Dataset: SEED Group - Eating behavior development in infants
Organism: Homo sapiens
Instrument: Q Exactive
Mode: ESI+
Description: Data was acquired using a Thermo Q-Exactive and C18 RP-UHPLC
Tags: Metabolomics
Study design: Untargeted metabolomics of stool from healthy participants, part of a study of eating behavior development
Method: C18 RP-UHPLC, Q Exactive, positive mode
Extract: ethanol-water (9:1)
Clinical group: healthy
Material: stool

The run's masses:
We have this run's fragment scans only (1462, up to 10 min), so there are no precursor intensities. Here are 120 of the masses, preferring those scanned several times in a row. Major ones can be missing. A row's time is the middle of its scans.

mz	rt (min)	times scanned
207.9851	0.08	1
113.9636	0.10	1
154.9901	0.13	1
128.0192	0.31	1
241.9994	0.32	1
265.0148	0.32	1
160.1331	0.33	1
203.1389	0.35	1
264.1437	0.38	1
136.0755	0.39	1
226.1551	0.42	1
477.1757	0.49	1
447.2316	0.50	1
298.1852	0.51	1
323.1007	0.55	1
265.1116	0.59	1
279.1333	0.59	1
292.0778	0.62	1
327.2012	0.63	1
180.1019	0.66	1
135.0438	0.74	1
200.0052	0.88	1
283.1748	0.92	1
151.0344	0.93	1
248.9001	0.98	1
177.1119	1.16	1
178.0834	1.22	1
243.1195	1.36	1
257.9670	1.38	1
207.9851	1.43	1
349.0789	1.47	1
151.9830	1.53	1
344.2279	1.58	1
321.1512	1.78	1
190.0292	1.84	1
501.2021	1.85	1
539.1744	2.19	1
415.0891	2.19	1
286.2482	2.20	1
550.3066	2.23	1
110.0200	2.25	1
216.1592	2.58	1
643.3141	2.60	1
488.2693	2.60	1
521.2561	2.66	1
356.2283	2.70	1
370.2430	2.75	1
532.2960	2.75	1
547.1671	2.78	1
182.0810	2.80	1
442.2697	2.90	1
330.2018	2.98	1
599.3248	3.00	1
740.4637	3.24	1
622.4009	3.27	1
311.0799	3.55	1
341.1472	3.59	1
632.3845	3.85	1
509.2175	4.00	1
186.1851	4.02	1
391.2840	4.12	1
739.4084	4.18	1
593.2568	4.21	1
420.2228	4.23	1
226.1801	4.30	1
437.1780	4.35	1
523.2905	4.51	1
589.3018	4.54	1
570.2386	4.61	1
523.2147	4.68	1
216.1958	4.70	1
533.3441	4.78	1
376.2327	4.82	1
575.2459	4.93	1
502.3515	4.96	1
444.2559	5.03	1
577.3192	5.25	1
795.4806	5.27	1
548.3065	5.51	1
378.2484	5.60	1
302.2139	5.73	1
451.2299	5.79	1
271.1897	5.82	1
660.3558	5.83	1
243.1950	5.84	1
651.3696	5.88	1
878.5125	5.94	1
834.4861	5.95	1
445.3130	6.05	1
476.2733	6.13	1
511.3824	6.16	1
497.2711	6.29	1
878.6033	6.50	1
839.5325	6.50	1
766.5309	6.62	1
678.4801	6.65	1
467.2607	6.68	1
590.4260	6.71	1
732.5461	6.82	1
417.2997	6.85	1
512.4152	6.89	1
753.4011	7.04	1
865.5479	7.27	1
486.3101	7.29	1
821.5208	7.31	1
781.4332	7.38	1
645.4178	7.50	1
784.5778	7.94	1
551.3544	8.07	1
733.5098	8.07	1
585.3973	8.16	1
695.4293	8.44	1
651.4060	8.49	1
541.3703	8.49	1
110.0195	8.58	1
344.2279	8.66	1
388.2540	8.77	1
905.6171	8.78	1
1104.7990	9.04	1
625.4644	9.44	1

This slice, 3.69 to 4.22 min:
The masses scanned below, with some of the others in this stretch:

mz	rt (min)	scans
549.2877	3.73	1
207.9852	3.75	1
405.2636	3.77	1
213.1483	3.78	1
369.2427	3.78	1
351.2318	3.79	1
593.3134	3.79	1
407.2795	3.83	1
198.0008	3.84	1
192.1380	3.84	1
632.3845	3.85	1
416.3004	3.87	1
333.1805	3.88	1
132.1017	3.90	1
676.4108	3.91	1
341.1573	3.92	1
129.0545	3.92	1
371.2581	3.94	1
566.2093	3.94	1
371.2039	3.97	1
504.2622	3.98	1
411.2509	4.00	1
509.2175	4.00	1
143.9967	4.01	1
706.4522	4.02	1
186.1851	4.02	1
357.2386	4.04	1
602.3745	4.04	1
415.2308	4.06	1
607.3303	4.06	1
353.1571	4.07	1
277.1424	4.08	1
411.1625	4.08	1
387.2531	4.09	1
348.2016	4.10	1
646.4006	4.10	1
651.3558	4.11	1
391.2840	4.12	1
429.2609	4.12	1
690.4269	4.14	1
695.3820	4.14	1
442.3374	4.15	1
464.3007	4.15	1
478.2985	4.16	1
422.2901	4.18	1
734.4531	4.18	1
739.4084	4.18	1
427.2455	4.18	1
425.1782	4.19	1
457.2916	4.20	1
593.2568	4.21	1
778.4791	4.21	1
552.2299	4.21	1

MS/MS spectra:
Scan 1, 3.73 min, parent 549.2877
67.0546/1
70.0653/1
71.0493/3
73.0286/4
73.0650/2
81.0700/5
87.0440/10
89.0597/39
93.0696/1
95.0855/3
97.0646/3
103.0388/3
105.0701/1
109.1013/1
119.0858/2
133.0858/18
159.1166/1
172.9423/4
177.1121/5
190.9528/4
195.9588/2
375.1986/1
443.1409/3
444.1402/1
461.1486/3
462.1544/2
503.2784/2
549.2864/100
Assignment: [M+Na]+ of C24H46O12; best candidate, uncertain: O=C(CCCCCCC(=O)OCCOCCOCCOCCO)OCCOCCOCCOCCO. This ion alone may not settle the call.
Peaks: m/z 549.2864 precursor; m/z 177.1121 C8H17O4+; m/z 119.0858 C9H11+; m/z 103.0388 C4H7O3+; m/z 97.0646 C6H9O+; m/z 95.0855 C7H11+; m/z 89.0597 C4H9O2+; m/z 87.0440 C4H7O2+; m/z 81.0700 C6H9+; m/z 73.0650 C4H9O+; m/z 73.0286 C3H5O2+; m/z 71.0493 C4H7O+

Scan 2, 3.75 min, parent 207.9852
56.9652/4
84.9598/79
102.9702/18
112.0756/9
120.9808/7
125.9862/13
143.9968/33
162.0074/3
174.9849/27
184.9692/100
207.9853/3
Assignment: Reads as inorganic or metal-containing ion.

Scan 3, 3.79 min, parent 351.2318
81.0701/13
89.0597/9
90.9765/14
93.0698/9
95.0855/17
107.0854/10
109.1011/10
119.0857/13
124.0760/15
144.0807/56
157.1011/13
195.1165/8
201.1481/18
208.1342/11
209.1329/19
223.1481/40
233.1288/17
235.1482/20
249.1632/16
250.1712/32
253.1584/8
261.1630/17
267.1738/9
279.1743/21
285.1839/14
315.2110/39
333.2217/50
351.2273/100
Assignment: Neutral losses: H2O to 333.2217, 2 H2O to 315.2110. By mass alone: 157.1011 C12H13+, 144.0807 C10H10N+, 124.0760 C7H10NO+, 119.0857 C9H11+, 109.1011 C8H13+, 107.0854 C8H11+, 95.0855 C7H11+, 93.0698 C7H9+, 89.0597 C4H9O2+, 81.0701 C6H9+. Often a marker: 89.0597 (polyethylene glycol unit); isomers are possible.

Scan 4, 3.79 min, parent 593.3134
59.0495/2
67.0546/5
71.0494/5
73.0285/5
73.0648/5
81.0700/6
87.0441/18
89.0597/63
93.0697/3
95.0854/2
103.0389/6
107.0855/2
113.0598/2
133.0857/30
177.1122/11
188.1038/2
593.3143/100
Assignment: Ion C26H50NaO13+, likely [M+Na]+ of C26H50O13; structure open. This ion alone may not settle the call.
Peaks: m/z 593.3143 precursor; m/z 177.1122 C8H17O4+; m/z 103.0389 C4H7O3+; m/z 93.0697 C7H9+; m/z 89.0597 C4H9O2+; m/z 87.0441 C4H7O2+; m/z 81.0700 C6H9+; m/z 73.0648 C4H9O+; m/z 73.0285 C3H5O2+; m/z 71.0494 C4H7O+; m/z 67.0546 C5H7+

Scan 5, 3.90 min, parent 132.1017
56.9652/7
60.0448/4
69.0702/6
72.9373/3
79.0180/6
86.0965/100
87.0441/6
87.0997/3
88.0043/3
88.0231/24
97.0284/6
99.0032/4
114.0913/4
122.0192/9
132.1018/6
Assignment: [M+H]+ of C6H13NO2; a weak lead is Leucine, CC(C)CC(N)C(=O)O or something close to it. Class: Carboxylic acids and derivatives.
Peaks: m/z 132.1018 precursor; m/z 87.0441 C4H7O2+ loss of C2H7N; m/z 86.0965 C5H12N+ loss of CH2O2; m/z 69.0702 C5H9+ loss of CH5NO2; m/z 60.0448 C2H6NO+ loss of C4H8O

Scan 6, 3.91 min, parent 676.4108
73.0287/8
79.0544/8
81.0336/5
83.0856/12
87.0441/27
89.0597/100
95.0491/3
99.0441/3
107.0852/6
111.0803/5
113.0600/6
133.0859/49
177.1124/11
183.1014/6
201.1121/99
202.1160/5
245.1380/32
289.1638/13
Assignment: Ion C30H62NO15+, likely [M+NH4]+ of C30H58O15; structure open.
Candidates for C30H58O15 [M+NH4]+, with the chance of each: O=C(O)CCCCCCC(=O)OCCOCCOCCOCCOCCOCCOCCOCCOCCOCCOCCO (in silico), p=0.07; O=C(CCCCCCC(=O)OCCOCCOCCOCCOCCOCCO)OCCOCCOCCOCCOCCO (in silico), p=0.04; other, p=0.89
Peaks: m/z 289.1638 C14H25O6+; m/z 245.1380 C12H21O5+; m/z 201.1121 C10H17O4+; m/z 183.1014 C10H15O3+; m/z 177.1124 C8H17O4+; m/z 113.0600 C6H9O2+; m/z 111.0803 C7H11O+; m/z 107.0852 C8H11+; m/z 89.0597 C4H9O2+; m/z 87.0441 C4H7O2+; m/z 83.0856 C6H11+; m/z 81.0336 C5H5O+; m/z 79.0544 C6H7+; m/z 73.0287 C3H5O2+

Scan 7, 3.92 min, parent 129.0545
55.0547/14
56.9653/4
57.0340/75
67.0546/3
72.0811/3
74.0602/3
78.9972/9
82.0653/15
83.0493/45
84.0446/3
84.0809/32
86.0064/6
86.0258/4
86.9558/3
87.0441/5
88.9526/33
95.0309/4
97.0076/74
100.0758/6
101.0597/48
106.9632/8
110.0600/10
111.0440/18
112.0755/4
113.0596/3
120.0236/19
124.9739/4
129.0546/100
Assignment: Neutral losses: H2O to 111.0440, CO to 101.0597, CH2O2 to 83.0493, C2H2O3 to 55.0547. By mass alone: 111.0440 C6H7O2+, 101.0597 C5H9O2+, 87.0441 C4H7O2+, 83.0493 C5H7O+, 57.0340 C3H5O+, 55.0547 C4H7+.

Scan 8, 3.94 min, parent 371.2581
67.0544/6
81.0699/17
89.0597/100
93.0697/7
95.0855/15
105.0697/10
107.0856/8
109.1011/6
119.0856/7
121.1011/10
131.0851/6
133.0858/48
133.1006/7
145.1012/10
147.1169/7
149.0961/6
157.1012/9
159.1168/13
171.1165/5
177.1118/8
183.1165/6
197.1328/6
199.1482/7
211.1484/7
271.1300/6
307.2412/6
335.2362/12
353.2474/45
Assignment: Ion C24H35O3+, likely [M+H-2H2O]+ of C24H38O5; structure open. Class: Steroids and steroid derivatives.
Peaks: m/z 353.2474 C24H33O2+ loss of H2O; m/z 335.2362 C24H31O+ loss of 2 H2O; m/z 307.2412 C23H31+ loss of CH2O2 + H2O; m/z 211.1484 C16H19+; m/z 199.1482 C15H19+; m/z 197.1328 C15H17+; m/z 183.1165 C14H15+; m/z 171.1165 C13H15+; m/z 159.1168 C12H15+; m/z 157.1012 C12H13+; m/z 149.0961 C10H13O+; m/z 147.1169 C11H15+; m/z 145.1012 C11H13+; m/z 131.0851 C10H11+; m/z 121.1011 C9H13+; m/z 119.0856 C9H11+; m/z 109.1011 C8H13+; m/z 107.0856 C8H11+; m/z 105.0697 C8H9+; m/z 95.0855 C7H11+; m/z 93.0697 C7H9+; m/z 81.0699 C6H9+; m/z 67.0544 C5H7+

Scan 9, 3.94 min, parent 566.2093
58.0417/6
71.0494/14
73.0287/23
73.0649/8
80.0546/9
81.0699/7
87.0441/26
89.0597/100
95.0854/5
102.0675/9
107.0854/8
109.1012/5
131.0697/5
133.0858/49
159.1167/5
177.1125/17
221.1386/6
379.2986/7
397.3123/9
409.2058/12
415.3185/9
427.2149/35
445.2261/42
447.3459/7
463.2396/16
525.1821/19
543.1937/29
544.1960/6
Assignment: By mass alone: 109.1012 C8H13+, 107.0854 C8H11+, 95.0854 C7H11+, 89.0597 C4H9O2+, 87.0441 C4H7O2+, 81.0699 C6H9+, 73.0649 C4H9O+, 73.0287 C3H5O2+, 71.0494 C4H7O+. Often a marker: 89.0597 (polyethylene glycol unit); isomers are possible.

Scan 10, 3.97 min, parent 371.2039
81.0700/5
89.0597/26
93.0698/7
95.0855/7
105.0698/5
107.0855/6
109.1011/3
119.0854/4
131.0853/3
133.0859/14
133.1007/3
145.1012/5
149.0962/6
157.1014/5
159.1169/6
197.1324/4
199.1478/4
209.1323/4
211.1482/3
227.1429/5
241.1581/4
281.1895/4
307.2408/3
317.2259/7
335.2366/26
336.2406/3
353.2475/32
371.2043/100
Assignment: By mass alone: 159.1169 C12H15+, 157.1014 C12H13+, 149.0962 C10H13O+, 145.1012 C11H13+, 131.0853 C10H11+, 119.0854 C9H11+, 109.1011 C8H13+, 107.0855 C8H11+, 105.0698 C8H9+, 95.0855 C7H11+, 93.0698 C7H9+, 89.0597 C4H9O2+, 81.0700 C6H9+. Often a marker: 89.0597 (polyethylene glycol unit); isomers are possible.

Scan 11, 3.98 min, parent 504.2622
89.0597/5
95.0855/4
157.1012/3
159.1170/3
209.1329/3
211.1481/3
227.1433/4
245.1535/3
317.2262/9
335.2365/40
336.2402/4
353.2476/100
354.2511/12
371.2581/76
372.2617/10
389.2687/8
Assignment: Ion formula probably C24H42NO8S+. A better scan would help confirm this.

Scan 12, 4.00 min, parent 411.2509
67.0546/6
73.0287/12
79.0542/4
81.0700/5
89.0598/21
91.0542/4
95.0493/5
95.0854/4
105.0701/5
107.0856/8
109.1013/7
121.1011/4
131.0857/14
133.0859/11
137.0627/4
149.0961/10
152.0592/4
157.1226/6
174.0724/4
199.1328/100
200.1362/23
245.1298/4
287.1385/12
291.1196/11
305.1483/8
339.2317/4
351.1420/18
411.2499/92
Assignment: Ion formula probably C24H36NaO4+. This ion alone may not settle the call.
Peaks: m/z 411.2499 precursor; m/z 199.1328 C11H19O3+; m/z 157.1226 C9H17O2+; m/z 149.0961 C10H13O+; m/z 131.0857 C10H11+; m/z 109.1013 C8H13+; m/z 107.0856 C8H11+; m/z 105.0701 C8H9+; m/z 95.0854 C7H11+; m/z 95.0493 C6H7O+; m/z 81.0700 C6H9+; m/z 73.0287 C3H5O2+; m/z 67.0546 C5H7+

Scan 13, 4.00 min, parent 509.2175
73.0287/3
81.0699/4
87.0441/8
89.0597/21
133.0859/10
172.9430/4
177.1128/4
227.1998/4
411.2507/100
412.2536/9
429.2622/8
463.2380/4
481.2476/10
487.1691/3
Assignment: Ion formula probably C24H38NaO8S+.
Peaks: m/z 429.2622 C24H38NaO5+ loss of SO3; m/z 411.2507 C24H36NaO4+ loss of H2O4S; m/z 227.1998 C14H27O2+; m/z 177.1128 C8H17O4+; m/z 89.0597 C4H9O2+; m/z 87.0441 C4H7O2+; m/z 81.0699 C6H9+

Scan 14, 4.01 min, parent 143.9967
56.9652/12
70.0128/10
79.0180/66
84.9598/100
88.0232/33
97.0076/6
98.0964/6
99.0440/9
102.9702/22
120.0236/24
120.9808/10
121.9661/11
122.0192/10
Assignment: Reads as inorganic or metal-containing ion. A better scan would help confirm this.

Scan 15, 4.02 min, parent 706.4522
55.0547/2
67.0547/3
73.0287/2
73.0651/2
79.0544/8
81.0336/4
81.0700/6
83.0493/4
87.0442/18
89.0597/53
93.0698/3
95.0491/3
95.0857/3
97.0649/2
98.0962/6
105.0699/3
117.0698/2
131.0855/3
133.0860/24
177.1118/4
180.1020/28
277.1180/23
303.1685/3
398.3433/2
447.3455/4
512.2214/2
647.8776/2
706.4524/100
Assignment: Ranked ion formulas (unconfirmed): C39H64NO10+ 0.72. Assuming C39H64NO10+: fragments: 447.3455 C28H47O4+, 180.1020 C10H14NO2+, 131.0855 C10H11+, 117.0698 C9H9+, 105.0699 C8H9+, 95.0857 C7H11+, 95.0491 C6H7O+, 93.0698 C7H9+, 87.0442 C4H7O2+, 83.0493 C5H7O+, 81.0700 C6H9+, 81.0336 C5H5O+, 79.0544 C6H7+, 73.0651 C4H9O+, 73.0287 C3H5O2+, 67.0547 C5H7+, 55.0547 C4H7+.

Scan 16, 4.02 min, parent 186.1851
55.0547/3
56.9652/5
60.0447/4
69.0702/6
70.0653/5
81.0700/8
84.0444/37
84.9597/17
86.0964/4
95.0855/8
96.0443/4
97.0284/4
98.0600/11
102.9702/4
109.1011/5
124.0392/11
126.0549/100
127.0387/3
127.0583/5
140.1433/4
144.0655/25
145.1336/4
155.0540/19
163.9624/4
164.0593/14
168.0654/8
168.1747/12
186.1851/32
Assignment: Ion formula probably C11H24NO+. Some main peaks are unassigned, so the spectrum may be mixed.

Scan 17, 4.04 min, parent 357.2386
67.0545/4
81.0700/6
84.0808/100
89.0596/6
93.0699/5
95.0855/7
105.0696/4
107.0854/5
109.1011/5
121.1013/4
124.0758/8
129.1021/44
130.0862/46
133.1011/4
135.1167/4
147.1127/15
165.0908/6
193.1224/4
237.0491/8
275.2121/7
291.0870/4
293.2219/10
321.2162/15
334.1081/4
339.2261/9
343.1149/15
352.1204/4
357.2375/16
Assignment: Level 3: related to FA 12:2 amide of lysine, with +O2 (+31.9898 Da). Likely C18H32N2O5, observed as [M+H]+. Likely change: two more oxygens. Treat the relationship as a lead only.
Peaks: m/z 357.2375 precursor; m/z 321.2162 C18H29N2O3+ loss of 2 H2O; m/z 193.1224 C12H17O2+; m/z 165.0908 C10H13O2+; m/z 147.1127 C6H15N2O2+; m/z 135.1167 C10H15+; m/z 130.0862 C6H12NO2+; m/z 129.1021 C6H13N2O+; m/z 121.1013 C9H13+; m/z 109.1011 C8H13+; m/z 107.0854 C8H11+; m/z 105.0696 C8H9+; m/z 95.0855 C7H11+; m/z 93.0699 C7H9+; m/z 84.0808 C5H10N+; m/z 81.0700 C6H9+; m/z 67.0545 C5H7+

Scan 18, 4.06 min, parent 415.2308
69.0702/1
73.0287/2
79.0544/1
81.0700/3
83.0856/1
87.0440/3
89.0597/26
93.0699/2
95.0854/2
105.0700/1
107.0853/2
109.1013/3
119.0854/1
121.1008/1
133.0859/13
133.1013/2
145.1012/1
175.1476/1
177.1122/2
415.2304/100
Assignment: Ion formula probably C19H36NaO8+. This ion alone may not settle the call.
Peaks: m/z 415.2304 precursor; m/z 177.1122 C8H17O4+; m/z 175.1476 C13H19+; m/z 145.1012 C11H13+; m/z 119.0854 C9H11+; m/z 109.1013 C8H13+; m/z 107.0853 C8H11+; m/z 105.0700 C8H9+; m/z 95.0854 C7H11+; m/z 93.0699 C7H9+; m/z 89.0597 C4H9O2+; m/z 87.0440 C4H7O2+; m/z 83.0856 C6H11+; m/z 81.0700 C6H9+; m/z 79.0544 C6H7+; m/z 73.0287 C3H5O2+; m/z 69.0702 C5H9+

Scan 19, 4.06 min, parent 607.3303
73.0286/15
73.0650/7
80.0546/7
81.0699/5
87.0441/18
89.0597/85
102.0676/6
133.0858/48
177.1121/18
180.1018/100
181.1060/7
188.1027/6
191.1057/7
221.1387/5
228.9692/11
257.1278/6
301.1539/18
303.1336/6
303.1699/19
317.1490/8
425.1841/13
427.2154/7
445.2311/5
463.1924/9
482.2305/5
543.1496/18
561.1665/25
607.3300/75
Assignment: Ion formula probably C29H51O13+. A better scan would help confirm this.

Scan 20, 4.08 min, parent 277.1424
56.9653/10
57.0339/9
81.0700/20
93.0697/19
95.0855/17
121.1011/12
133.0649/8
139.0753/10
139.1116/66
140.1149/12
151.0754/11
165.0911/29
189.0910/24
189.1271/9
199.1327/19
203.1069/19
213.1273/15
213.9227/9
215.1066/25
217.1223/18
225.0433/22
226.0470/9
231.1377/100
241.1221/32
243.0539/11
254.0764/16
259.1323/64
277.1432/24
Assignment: Ion C16H21O4+, likely [M+H]+ of C16H20O4; structure open.
Candidates, with the chance of each: CC1=C(C)C(=O)C(CCC2(C)CCC(=O)O2)=C(C)C1=O as [M+H]+, p=0.21; CC(=CCC1=C(C)C(=O)C(C)=C(C)C1=O)CCC(=O)O as [M+H]+, p=0.16; Tocopheronic acid, CC1=C(C)C(=O)C(CCC(C)(O)CCC(=O)O)=C(C)C1=O as [M+H-H2O]+, p=0.07; other, p=0.56
Peaks: m/z 277.1432 precursor; m/z 259.1323 C16H19O3+ loss of H2O; m/z 241.1221 C16H17O2+ loss of 2 H2O; m/z 231.1377 C15H19O2+ loss of CH2O2; m/z 217.1223 C14H17O2+ loss of C2H4O2; m/z 215.1066 C14H15O2+ loss of C2H6O2; m/z 213.1273 C15H17O+ loss of CH2O2 + H2O; m/z 203.1069 C13H15O2+ loss of C3H6O2; m/z 189.1271 C13H17O+ loss of C3H4O3; m/z 189.0910 C12H13O2+ loss of C4H8O2; m/z 165.0911 C10H13O2+; m/z 151.0754 C9H11O2+; m/z 139.1116 C9H15O+; m/z 139.0753 C8H11O2+; m/z 133.0649 C9H9O+; m/z 121.1011 C9H13+; m/z 95.0855 C7H11+; m/z 93.0697 C7H9+; m/z 81.0700 C6H9+; m/z 57.0339 C3H5O+

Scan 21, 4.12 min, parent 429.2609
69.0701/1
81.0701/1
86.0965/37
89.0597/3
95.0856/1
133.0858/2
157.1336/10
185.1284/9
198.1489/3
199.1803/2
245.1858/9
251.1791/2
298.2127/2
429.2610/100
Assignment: By mass alone: 157.1336 C8H17N2O+, 89.0597 C4H9O2+, 86.0965 C5H12N+. Often a marker: 86.0965 (leucine or isoleucine immonium); isomers are possible. Ranked ion formulas (unconfirmed): C22H33N6O3+ 0.22.

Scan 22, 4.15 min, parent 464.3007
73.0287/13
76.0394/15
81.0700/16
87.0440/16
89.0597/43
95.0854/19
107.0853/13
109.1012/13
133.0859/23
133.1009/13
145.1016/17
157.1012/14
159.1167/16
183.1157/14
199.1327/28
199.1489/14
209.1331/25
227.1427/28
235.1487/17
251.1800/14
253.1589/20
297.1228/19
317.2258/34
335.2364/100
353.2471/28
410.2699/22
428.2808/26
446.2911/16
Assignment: The ion is C26H42NO6+. Class: Steroids and steroid derivatives.
Peaks: m/z 446.2911 C26H40NO5+ loss of H2O; m/z 428.2808 C26H38NO4+ loss of 2 H2O; m/z 410.2699 C26H36NO3+ loss of 3 H2O; m/z 353.2471 C24H33O2+; m/z 335.2364 C24H31O+; m/z 317.2258 C24H29+; m/z 253.1589 C18H21O+; m/z 251.1800 C19H23+; m/z 235.1487 C18H19+; m/z 227.1427 C16H19O+; m/z 209.1331 C16H17+; m/z 199.1489 C15H19+; m/z 199.1327 C11H19O3+; m/z 159.1167 C12H15+; m/z 157.1012 C12H13+; m/z 145.1016 C11H13+; m/z 109.1012 C8H13+; m/z 107.0853 C8H11+; m/z 95.0854 C7H11+; m/z 87.0440 C4H7O2+; m/z 81.0700 C6H9+; m/z 76.0394 C2H6NO2+; m/z 73.0287 C3H5O2+

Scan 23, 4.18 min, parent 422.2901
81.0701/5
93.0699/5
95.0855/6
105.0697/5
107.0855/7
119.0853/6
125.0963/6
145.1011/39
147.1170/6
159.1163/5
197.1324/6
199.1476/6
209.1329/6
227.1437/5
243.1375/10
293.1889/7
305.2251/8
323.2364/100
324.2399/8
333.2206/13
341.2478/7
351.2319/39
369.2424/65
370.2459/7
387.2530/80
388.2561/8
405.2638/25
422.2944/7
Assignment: [M+NH4]+ of C24H36O5; a weak lead is 3a-7,12-diketo-cholanic-acid, CC(CCC(=O)O)C1CCC2C3C(=O)CC4CC(O)CCC4(C)C3CC(=O)C12C or something close to it. Class: Steroids and steroid derivatives.
Candidates for C24H36O5 [M+NH4]+, with the chance of each: 3a-7,12-diketo-cholanic-acid, CC(CCC(=O)O)C1CCC2C3C(=O)CC4CC(O)CCC4(C)C3CC(=O)C12C, p=0.33; 3alpha-Hydroxy-1,7-dioxo-5beta-cholan-24-oic Acid, CC(CCC(=O)O)C1CCC2C3C(=O)CC4CC(O)CC(=O)C4(C)C3CCC12C, p=0.05; CC(CCC(=O)O)C1CCC2C3CC(=O)C4CC(=O)CCC4(C)C3CC(O)C12C, p=0.03; other, p=0.59
Peaks: m/z 422.2944 precursor; m/z 405.2638 C24H37O5+ loss of NH3; m/z 387.2530 C24H35O4+ loss of H2O + NH3; m/z 369.2424 C24H33O3+ loss of 2 H2O + NH3; m/z 351.2319 C24H31O2+; m/z 341.2478 C23H33O2+; m/z 333.2206 C24H29O+; m/z 323.2364 C23H31O+; m/z 305.2251 C23H29+; m/z 293.1889 C21H25O+; m/z 227.1437 C16H19O+; m/z 209.1329 C16H17+; m/z 199.1476 C15H19+; m/z 197.1324 C15H17+; m/z 159.1163 C12H15+; m/z 147.1170 C11H15+; m/z 145.1011 C11H13+; m/z 125.0963 C8H13O+; m/z 119.0853 C9H11+; m/z 107.0855 C8H11+; m/z 105.0697 C8H9+; m/z 95.0855 C7H11+; m/z 93.0699 C7H9+; m/z 81.0701 C6H9+

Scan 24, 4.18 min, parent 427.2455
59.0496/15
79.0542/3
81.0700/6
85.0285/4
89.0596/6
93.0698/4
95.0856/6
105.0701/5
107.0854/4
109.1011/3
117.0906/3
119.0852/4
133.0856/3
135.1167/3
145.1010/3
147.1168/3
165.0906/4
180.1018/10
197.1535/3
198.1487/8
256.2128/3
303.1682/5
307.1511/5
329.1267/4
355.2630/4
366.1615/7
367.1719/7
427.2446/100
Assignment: Comes out with scan 23, and together they fit one molecule, C24H36O5, as [M+NH4]+ there and [M+Na]+ here. That would make the ion C24H36NaO5+.
Peaks: m/z 427.2446 precursor; m/z 307.1511 C15H24NaO5+; m/z 197.1535 C12H21O2+; m/z 165.0906 C10H13O2+; m/z 147.1168 C11H15+; m/z 145.1010 C11H13+; m/z 135.1167 C10H15+; m/z 119.0852 C9H11+; m/z 117.0906 C6H13O2+; m/z 109.1011 C8H13+; m/z 107.0854 C8H11+; m/z 105.0701 C8H9+; m/z 95.0856 C7H11+; m/z 93.0698 C7H9+; m/z 85.0285 C4H5O2+; m/z 81.0700 C6H9+; m/z 79.0542 C6H7+; m/z 59.0496 C3H7O+

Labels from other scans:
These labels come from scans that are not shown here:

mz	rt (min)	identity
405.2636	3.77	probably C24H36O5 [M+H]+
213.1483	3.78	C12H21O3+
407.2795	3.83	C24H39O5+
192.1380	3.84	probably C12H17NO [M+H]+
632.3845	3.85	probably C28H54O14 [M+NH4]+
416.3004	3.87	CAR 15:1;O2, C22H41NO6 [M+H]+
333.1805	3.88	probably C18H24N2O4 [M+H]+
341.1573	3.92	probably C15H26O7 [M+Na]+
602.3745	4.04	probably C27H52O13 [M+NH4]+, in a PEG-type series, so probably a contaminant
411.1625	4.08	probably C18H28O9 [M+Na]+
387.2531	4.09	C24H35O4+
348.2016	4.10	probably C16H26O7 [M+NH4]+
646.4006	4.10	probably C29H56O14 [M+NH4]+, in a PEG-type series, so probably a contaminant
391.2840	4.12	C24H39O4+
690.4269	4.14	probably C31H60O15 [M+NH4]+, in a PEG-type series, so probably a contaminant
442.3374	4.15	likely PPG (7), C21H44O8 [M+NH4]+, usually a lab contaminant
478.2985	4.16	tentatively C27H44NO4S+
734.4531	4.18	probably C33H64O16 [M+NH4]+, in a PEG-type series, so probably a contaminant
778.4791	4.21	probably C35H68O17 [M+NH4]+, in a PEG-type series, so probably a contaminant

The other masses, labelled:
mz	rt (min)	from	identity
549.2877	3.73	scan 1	tentatively O=C(CCCCCCC(=O)OCCOCCOCCOCCO)OCCOCCOCCOCCO, C24H46O12 [M+Na]+, usually a lab contaminant
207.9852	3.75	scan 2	probably an inorganic or metal-containing ion
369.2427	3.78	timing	probably [M+H-2H2O]+ of the molecule that gives 405.2636 (C24H36O5)
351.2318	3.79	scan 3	unknown
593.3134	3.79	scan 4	probably C26H50O13 [M+Na]+
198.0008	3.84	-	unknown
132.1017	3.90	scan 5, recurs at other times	tentatively Leucine or an isomer, C6H13NO2 [M+H]+ (perhaps background, or a peak's tail)
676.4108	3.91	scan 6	probably C30H58O15 [M+NH4]+
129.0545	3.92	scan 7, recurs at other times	unknown (perhaps background, or a peak's tail)
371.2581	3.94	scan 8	probably C24H38O5 [M+H-2H2O]+
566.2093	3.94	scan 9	unknown
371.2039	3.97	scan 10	unknown
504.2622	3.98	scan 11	tentatively C24H42NO8S+
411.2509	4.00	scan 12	tentatively C24H36NaO4+
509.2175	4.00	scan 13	tentatively C24H38NaO8S+
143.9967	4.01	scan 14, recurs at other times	probably an inorganic or metal-containing ion (perhaps background, or a peak's tail)
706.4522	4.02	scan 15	unknown
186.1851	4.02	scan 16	tentatively C11H24NO+ (the spectrum may be mixed)
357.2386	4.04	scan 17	probably C18H32N2O5 [M+H]+
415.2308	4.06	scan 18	tentatively C19H36NaO8+
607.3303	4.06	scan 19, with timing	tentatively C29H51O13+, though it may just be [M+Na]+ of the molecule that gives 602.3745 (C27H52O13)
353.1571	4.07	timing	probably [M+Na]+ of the molecule that gives 348.2016 (C16H26O7)
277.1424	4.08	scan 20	probably C16H20O4 [M+H]+
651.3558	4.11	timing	probably [M+Na]+ of the molecule that gives 646.4006 (C29H56O14), in a PEG-type series, so probably a contaminant
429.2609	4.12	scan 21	unknown
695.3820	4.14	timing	probably [M+Na]+ of the molecule that gives 690.4269 (C31H60O15), in a PEG-type series, so probably a contaminant
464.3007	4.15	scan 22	C26H42NO6+
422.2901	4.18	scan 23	tentatively 3a-7,12-diketo-cholanic-acid or an isomer, C24H36O5 [M+NH4]+
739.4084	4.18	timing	probably [M+Na]+ of the molecule that gives 734.4531 (C33H64O16), in a PEG-type series, so probably a contaminant
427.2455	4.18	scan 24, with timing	probably [M+Na]+ of the molecule that gives 422.2901 (tentatively 3a-7,12-diketo-cholanic-acid or an isomer)
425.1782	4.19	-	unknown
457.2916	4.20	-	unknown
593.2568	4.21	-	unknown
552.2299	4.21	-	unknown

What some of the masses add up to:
- At 3.77 min, 2 masses probably come from one molecule, C24H36O5: 405.2636 [M+H]+ and 369.2427 [M+H-2H2O]+.
- At 4.10 min, 2 masses probably come from one molecule, C16H26O7: 348.2016 [M+NH4]+ and 353.1571 [M+Na]+.
- At 4.10 min, 2 masses probably come from one molecule, C29H56O14, in a PEG-type series, so probably a contaminant: 646.4006 [M+NH4]+ and 651.3558 [M+Na]+.
- At 4.14 min, 2 masses probably come from one molecule, C31H60O15, in a PEG-type series, so probably a contaminant: 690.4269 [M+NH4]+ and 695.3820 [M+Na]+.
- At 4.18 min, 2 masses probably come from one molecule, tentatively 3a-7,12-diketo-cholanic-acid or an isomer (C24H36O5): 422.2901 [M+NH4]+ and 427.2455 [M+Na]+.
- At 4.18 min, 2 masses probably come from one molecule, C33H64O16, in a PEG-type series, so probably a contaminant: 734.4531 [M+NH4]+ and 739.4084 [M+Na]+.